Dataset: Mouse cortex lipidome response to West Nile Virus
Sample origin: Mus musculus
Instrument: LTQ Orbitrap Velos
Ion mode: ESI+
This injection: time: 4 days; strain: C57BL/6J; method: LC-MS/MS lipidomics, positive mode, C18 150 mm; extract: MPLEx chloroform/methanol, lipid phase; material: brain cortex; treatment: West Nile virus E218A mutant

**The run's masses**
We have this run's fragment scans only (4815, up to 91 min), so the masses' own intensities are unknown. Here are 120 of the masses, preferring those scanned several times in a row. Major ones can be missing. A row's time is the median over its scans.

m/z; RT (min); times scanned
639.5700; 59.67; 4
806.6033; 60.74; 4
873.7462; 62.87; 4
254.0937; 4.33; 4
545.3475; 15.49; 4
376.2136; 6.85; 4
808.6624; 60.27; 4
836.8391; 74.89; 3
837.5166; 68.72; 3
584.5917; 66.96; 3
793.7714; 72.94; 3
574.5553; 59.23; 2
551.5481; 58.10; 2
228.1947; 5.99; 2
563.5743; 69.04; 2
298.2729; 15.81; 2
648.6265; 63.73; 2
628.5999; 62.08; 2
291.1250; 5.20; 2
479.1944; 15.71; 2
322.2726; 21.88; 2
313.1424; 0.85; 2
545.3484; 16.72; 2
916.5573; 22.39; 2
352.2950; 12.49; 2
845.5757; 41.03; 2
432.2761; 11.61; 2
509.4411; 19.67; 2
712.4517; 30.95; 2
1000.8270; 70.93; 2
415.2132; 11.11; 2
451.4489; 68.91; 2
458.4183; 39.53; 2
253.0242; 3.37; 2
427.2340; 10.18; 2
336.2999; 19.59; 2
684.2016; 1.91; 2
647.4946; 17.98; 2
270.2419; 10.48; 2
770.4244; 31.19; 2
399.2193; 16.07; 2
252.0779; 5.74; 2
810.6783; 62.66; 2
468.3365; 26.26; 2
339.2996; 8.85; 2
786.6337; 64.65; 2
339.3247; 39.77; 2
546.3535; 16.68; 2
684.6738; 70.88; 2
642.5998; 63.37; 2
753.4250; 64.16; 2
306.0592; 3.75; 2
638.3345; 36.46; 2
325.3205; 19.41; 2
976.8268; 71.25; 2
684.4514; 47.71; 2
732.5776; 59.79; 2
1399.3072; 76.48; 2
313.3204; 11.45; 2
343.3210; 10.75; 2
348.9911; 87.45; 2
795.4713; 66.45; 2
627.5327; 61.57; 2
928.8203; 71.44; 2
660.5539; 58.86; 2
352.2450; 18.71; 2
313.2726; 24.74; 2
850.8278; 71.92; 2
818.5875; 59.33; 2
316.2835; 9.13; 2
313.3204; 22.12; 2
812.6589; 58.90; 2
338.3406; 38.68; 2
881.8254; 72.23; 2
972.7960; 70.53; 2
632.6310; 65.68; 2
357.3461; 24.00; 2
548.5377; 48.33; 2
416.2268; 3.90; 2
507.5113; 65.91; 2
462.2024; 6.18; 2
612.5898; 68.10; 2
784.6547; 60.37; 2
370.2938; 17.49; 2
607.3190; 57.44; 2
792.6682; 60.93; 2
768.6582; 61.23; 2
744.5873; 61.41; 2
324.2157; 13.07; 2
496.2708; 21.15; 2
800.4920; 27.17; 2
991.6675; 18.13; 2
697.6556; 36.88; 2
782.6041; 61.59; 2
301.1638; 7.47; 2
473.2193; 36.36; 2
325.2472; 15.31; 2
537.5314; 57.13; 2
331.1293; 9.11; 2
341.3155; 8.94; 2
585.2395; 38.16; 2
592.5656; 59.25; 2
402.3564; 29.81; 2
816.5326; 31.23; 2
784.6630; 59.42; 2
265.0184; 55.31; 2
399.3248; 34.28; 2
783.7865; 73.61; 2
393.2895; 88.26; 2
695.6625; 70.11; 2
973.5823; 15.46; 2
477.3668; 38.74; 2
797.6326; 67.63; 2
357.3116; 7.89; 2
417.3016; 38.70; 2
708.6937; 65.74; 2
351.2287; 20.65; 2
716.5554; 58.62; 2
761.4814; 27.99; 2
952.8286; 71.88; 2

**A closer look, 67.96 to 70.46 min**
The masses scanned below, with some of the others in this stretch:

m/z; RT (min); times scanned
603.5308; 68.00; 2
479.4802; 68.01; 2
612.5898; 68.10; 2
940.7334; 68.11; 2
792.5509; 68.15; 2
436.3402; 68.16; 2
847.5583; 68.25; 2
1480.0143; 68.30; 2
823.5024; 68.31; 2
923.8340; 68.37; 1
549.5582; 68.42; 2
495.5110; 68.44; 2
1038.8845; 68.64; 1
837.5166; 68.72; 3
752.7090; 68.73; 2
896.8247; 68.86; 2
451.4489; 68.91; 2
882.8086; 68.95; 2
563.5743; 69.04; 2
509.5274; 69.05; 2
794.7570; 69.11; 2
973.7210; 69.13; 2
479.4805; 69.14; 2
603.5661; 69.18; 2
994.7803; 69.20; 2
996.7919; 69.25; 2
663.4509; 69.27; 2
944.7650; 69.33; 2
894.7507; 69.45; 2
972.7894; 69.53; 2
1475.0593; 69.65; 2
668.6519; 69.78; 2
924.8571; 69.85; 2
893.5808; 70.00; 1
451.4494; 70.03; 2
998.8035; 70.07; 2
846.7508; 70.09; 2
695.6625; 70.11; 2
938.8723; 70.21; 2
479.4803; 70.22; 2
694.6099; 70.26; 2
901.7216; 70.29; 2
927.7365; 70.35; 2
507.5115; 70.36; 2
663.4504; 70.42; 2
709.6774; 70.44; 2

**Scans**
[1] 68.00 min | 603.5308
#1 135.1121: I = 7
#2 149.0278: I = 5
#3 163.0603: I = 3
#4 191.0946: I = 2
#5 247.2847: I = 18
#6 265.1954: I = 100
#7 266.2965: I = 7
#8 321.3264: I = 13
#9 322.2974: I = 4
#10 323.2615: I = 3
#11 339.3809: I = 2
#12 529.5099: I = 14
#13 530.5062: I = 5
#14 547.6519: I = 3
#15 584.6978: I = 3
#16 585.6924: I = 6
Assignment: Likely formula C39H72O5 ([M+H-H2O]+, ion C39H71O4+). This scan alone may not settle the call.
Peak assignments: 265.1954 = C20H25+

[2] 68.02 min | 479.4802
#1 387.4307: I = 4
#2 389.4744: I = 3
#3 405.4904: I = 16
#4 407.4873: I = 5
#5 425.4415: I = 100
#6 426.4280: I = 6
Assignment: Ion formula probably C32H63O2+. This scan alone may not settle the call.

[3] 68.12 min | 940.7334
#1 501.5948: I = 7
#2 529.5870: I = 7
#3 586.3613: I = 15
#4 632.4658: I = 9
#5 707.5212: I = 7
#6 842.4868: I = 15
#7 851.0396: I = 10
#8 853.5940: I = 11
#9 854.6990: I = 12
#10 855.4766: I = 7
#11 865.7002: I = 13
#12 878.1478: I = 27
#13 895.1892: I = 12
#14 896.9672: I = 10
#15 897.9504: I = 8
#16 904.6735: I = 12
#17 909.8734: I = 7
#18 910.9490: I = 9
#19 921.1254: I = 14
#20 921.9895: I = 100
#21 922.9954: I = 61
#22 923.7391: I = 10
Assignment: The ion is C61H98NO6+. This scan alone may not settle the call.

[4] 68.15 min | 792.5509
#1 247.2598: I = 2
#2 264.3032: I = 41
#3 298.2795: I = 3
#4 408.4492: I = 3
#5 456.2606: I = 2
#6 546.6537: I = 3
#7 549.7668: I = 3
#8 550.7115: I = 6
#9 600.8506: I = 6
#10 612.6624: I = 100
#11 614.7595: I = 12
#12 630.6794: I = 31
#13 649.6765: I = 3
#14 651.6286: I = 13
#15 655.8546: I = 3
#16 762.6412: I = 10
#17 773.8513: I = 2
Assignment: Ion formula probably C45H79NO8P+. Much of the strong signal is not assigned to this ion.

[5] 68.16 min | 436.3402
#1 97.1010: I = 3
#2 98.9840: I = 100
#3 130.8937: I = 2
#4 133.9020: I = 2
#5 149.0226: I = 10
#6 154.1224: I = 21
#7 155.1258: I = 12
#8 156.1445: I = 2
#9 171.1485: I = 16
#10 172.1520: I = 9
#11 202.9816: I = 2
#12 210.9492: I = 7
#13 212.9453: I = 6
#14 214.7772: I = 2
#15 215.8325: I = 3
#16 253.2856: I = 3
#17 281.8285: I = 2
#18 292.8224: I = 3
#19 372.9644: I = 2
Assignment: Ion formula probably C26H46NO4+. This scan alone may not settle the call. Much of the strong signal is not assigned to this ion.

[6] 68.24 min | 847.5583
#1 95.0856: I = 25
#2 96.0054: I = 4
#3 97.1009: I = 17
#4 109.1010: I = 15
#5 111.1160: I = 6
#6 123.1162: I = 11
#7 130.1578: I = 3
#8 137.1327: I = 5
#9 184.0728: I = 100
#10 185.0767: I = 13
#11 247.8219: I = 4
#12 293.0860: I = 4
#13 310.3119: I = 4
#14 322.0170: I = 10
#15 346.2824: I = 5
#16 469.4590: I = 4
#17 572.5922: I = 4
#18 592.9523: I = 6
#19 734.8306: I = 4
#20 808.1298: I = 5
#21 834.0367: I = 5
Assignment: Fragments with one fitting formula: 123.1162 C9H15+, 111.1160 C8H15+, 109.1010 C8H13+, 97.1009 C7H13+, 95.0856 C7H11+.

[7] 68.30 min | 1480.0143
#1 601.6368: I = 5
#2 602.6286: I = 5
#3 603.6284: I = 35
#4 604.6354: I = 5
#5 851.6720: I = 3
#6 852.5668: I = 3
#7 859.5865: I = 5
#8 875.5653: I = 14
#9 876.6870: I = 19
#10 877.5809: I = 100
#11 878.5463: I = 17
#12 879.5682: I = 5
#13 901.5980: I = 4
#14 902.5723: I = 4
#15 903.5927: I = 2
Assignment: Ion formula probably C81H150NaO17P2+. This scan alone may not settle the call. Much of the strong signal is not assigned to this ion.

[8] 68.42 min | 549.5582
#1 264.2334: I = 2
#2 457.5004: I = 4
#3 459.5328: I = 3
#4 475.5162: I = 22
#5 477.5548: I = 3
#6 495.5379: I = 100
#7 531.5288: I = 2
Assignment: Ion formula probably C37H73O2+. This scan alone may not settle the call. Much of the strong signal is not assigned to this ion.

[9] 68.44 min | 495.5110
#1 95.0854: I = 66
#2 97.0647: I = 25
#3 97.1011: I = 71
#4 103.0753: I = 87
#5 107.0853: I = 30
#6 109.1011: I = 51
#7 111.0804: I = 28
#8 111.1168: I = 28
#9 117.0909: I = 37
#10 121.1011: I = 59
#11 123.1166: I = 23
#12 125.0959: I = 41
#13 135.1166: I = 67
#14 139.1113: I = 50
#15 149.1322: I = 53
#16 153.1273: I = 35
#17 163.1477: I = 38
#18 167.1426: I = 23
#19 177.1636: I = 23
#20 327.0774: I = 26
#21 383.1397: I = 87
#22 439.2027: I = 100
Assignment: Ion formula probably C33H67O2+.
Peak assignments: 95.0854 = C7H11+; 97.0647 = C6H9O+; 97.1011 = C7H13+; 103.0753 = C5H11O2+; 107.0853 = C8H11+; 109.1011 = C8H13+; 111.0804 = C7H11O+; 111.1168 = C8H15+; 117.0909 = C6H13O2+; 121.1011 = C9H13+; 123.1166 = C9H15+; 125.0959 = C8H13O+; 135.1166 = C10H15+; 139.1113 = C9H15O+; 149.1322 = C11H17+; 153.1273 = C10H17O+; 163.1477 = C12H19+; 167.1426 = C11H19O+; 177.1636 = C13H21+

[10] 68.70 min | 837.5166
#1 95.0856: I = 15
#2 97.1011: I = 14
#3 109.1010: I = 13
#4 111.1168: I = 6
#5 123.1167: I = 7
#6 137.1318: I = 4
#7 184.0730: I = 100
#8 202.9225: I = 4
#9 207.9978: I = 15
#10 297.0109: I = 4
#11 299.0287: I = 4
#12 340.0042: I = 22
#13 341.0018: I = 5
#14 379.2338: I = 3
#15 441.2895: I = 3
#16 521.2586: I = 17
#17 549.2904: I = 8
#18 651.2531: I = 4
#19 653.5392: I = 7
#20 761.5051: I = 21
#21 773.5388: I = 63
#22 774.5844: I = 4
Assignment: Fragments with one fitting formula: 123.1167 C9H15+, 111.1168 C8H15+, 109.1010 C8H13+, 97.1011 C7H13+, 95.0856 C7H11+.

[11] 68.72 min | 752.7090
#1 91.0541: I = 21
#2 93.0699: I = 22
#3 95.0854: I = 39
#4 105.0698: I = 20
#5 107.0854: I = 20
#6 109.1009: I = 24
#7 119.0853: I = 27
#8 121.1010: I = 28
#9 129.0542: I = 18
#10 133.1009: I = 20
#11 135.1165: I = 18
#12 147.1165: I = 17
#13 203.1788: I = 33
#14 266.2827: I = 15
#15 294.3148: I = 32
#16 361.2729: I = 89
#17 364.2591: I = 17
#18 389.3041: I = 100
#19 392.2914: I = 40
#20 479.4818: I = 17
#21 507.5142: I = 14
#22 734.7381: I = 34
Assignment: Ion formula probably C47H94NO5+. This scan alone may not settle the call.
Peak assignments: 91.0541 = C7H7+; 93.0699 = C7H9+; 95.0854 = C7H11+; 105.0698 = C8H9+; 107.0854 = C8H11+; 109.1009 = C8H13+; 119.0853 = C9H11+; 121.1010 = C9H13+; 129.0542 = C6H9O3+; 133.1009 = C10H13+; 135.1165 = C10H15+; 147.1165 = C11H15+; 203.1788 = C15H23+; 266.2827 = C18H36N+; 294.3148 = C20H40N+; 361.2729 = C23H37O3+; 389.3041 = C25H41O3+; 479.4818 = C32H63O2+; 507.5142 = C34H67O2+

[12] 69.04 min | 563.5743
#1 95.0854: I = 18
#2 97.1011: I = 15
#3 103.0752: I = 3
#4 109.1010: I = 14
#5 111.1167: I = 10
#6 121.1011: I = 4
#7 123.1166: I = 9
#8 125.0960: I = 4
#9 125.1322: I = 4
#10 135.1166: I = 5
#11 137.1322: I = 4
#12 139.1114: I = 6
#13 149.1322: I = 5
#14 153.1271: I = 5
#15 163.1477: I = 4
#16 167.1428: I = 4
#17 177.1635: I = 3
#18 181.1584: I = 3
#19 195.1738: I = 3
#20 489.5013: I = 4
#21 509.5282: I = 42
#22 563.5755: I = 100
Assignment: Ion formula probably C38H75O2+. Another ion of the same compound would help confirm this.
Peak assignments: 95.0854 = C7H11+; 97.1011 = C7H13+; 103.0752 = C5H11O2+; 109.1010 = C8H13+; 111.1167 = C8H15+; 121.1011 = C9H13+; 123.1166 = C9H15+; 125.0960 = C8H13O+; 125.1322 = C9H17+; 135.1166 = C10H15+; 137.1322 = C10H17+; 139.1114 = C9H15O+; 149.1322 = C11H17+; 153.1271 = C10H17O+; 163.1477 = C12H19+; 167.1428 = C11H19O+; 177.1635 = C13H21+; 181.1584 = C12H21O+; 195.1738 = C13H23O+; 489.5013 = C34H65O+; 509.5282 = C34H69O2+; 563.5755 = precursor

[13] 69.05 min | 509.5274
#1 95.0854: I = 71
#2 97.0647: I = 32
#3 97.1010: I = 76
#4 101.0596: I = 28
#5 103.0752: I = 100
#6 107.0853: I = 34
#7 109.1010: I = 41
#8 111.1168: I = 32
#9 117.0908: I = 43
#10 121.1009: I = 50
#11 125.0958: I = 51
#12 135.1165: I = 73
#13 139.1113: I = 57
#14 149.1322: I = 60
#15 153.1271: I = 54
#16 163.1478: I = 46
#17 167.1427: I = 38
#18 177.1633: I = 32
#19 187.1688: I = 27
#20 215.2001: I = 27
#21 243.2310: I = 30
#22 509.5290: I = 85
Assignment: Tentatively Methyl Tritriacontanoate, CCCCCCCCCCCCCCCCCCCCCCCCCCCCCCCCC(=O)OC or a related isomer (C34H68O2, [M+H]+). Likely class: Fatty Acyls.
Peak assignments: 95.0854 = C7H11+; 97.0647 = C6H9O+; 97.1010 = C7H13+; 101.0596 = C5H9O2+; 103.0752 = C5H11O2+; 107.0853 = C8H11+; 109.1010 = C8H13+; 111.1168 = C8H15+; 117.0908 = C6H13O2+; 121.1009 = C9H13+; 125.0958 = C8H13O+; 135.1165 = C10H15+; 139.1113 = C9H15O+; 149.1322 = C11H17+; 153.1271 = C10H17O+; 163.1478 = C12H19+; 167.1427 = C11H19O+; 177.1633 = C13H21+; 187.1688 = C11H23O2+; 215.2001 = C13H27O2+; 243.2310 = C15H31O2+; 509.5290 = precursor
Candidates for C34H68O2 [M+H]+, with the chance of each: 0.14 Methyl Tritriacontanoate, CCCCCCCCCCCCCCCCCCCCCCCCCCCCCCCCC(=O)OC; 0.08 decyl tetracosanoate, CCCCCCCCCCCCCCCCCCCCCCCC(=O)OCCCCCCCCCC; 0.06 octyl hexacosanoate, CCCCCCCCCCCCCCCCCCCCCCCCCC(=O)OCCCCCCCC; 0.72 not listed

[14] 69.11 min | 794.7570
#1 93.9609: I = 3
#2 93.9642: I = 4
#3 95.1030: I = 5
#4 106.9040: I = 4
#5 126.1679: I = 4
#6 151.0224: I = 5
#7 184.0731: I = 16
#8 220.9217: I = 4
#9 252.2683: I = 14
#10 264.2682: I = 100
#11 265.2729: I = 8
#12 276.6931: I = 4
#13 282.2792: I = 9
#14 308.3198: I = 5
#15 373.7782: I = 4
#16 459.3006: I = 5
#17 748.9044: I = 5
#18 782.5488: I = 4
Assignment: Ion formula probably C50H100NO5+. This scan alone may not settle the call.
Peak assignments: 252.2683 = C17H34N+; 264.2682 = C18H34N+; 282.2792 = C18H36NO+

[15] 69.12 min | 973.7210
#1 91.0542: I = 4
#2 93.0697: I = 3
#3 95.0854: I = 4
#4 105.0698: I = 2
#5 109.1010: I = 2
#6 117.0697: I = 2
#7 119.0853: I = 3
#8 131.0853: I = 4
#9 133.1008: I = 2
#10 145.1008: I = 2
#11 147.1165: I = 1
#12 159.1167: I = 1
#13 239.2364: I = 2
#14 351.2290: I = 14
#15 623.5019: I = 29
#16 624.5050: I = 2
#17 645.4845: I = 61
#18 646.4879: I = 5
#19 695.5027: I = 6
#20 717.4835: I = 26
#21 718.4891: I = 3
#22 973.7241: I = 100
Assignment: Ion formula probably C63H98NaO6+.
Peak assignments: 91.0542 = C7H7+; 93.0697 = C7H9+; 95.0854 = C7H11+; 119.0853 = C9H11+; 131.0853 = C10H11+; 351.2290 = C22H32NaO2+; 717.4835 = C47H66NaO4+; 973.7241 = precursor

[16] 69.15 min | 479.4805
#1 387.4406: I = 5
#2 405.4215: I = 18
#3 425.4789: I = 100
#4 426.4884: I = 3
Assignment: Ion formula probably C32H63O2+. This scan alone may not settle the call. Much of the strong signal is not assigned to this ion.

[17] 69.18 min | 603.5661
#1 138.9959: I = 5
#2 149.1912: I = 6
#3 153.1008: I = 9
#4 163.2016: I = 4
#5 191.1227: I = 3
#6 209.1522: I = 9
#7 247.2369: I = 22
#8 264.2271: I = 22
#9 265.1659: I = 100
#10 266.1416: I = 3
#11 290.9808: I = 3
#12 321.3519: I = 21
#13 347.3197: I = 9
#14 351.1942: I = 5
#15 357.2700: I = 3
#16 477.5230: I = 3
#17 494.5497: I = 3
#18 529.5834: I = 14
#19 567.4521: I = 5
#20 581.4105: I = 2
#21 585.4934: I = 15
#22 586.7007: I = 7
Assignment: Candidate ion formulas, none certain: C35H75N2O5+, score 0.08.

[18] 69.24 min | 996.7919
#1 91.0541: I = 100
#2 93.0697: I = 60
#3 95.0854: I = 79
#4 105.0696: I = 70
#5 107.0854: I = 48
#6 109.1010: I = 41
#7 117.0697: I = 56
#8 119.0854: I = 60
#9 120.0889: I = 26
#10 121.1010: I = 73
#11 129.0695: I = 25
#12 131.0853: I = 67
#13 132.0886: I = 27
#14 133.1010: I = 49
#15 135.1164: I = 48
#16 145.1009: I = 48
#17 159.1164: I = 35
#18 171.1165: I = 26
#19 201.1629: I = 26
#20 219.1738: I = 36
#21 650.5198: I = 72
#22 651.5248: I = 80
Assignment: Ion formula probably C65H104NO6+.

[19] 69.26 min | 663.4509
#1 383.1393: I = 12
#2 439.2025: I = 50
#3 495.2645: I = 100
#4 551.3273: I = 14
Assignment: Candidate ion formulas, none certain: C42H64O4P+, score 0.65. The first would be C42H63O4P as [M+H]+. Under C42H64O4P+: peaks explained: 551.3273 C34H48O4P+, 495.2645 C30H40O4P+, 439.2025 C26H32O4P+, 383.1393 C22H24O4P+. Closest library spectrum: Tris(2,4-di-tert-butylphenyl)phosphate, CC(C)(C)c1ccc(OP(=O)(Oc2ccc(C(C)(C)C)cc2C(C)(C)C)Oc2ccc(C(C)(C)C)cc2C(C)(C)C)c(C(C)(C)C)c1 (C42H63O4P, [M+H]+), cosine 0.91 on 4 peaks; too weak to name it.

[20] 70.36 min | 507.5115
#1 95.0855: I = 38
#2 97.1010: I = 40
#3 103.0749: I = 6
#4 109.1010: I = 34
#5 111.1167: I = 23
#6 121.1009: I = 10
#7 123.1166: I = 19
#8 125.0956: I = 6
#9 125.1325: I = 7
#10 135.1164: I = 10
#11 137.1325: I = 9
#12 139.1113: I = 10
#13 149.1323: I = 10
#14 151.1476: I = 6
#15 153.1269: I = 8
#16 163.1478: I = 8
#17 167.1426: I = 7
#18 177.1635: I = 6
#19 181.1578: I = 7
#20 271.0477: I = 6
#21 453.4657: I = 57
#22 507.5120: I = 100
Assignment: Ion formula probably C34H67O2+.
Peak assignments: 95.0855 = C7H11+; 97.1010 = C7H13+; 103.0749 = C5H11O2+; 109.1010 = C8H13+; 111.1167 = C8H15+; 121.1009 = C9H13+; 123.1166 = C9H15+; 125.0956 = C8H13O+; 125.1325 = C9H17+; 135.1164 = C10H15+; 137.1325 = C10H17+; 139.1113 = C9H15O+; 149.1323 = C11H17+; 151.1476 = C11H19+; 153.1269 = C10H17O+; 163.1478 = C12H19+; 167.1426 = C11H19O+; 177.1635 = C13H21+; 181.1578 = C12H21O+; 453.4657 = C30H61O2+; 507.5120 = precursor

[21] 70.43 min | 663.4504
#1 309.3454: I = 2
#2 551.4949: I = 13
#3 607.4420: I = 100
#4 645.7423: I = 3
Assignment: The ion is C42H64O4P+. This scan alone may not settle the call. Much of the strong signal is not assigned to this ion.

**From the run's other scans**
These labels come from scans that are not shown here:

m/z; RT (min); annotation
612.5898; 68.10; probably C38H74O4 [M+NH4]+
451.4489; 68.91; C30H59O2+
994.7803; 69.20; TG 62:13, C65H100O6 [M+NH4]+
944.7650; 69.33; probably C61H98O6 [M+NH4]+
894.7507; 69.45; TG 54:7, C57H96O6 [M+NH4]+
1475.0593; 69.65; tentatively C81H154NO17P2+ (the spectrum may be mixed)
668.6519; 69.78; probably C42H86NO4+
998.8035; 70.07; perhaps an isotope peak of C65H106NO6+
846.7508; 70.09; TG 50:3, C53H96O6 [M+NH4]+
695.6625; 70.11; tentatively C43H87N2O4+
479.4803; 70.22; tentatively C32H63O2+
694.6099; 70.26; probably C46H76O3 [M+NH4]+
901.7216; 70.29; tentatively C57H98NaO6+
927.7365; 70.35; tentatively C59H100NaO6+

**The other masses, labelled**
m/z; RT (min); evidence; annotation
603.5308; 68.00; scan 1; probably C39H72O5 [M+H-H2O]+
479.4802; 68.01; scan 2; tentatively C32H63O2+
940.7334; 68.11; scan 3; probably C61H98NO6+
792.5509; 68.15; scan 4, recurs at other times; tentatively C45H79NO8P+ (the spectrum may be mixed) (perhaps background, or a peak's tail)
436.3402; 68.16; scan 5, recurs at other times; tentatively C26H46NO4+ (the spectrum may be mixed) (perhaps background, or a peak's tail)
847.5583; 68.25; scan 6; unlabelled
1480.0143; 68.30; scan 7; tentatively C81H150NaO17P2+ (the spectrum may be mixed)
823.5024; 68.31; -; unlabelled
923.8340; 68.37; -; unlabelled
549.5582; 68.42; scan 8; tentatively C37H73O2+ (the spectrum may be mixed)
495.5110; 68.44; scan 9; tentatively C33H67O2+
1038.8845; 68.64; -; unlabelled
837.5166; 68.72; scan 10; unlabelled
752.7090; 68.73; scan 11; tentatively C47H94NO5+
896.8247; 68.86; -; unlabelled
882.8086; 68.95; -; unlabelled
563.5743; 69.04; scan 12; tentatively C38H75O2+
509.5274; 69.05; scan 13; tentatively Methyl Tritriacontanoate or an isomer, C34H68O2 [M+H]+
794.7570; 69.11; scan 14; tentatively C50H100NO5+
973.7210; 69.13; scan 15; tentatively C63H98NaO6+
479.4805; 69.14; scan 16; tentatively C32H63O2+ (the spectrum may be mixed)
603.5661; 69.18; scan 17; unlabelled
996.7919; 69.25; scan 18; perhaps an isotope peak of C65H104NO6+
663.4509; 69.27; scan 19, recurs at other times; unlabelled (perhaps background, or a peak's tail)
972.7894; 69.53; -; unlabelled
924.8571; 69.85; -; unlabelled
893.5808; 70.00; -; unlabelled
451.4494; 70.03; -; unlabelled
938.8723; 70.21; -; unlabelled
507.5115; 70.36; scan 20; tentatively C34H67O2+
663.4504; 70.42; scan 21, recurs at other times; probably C42H64O4P+ (the spectrum may be mixed) (perhaps background, or a peak's tail)
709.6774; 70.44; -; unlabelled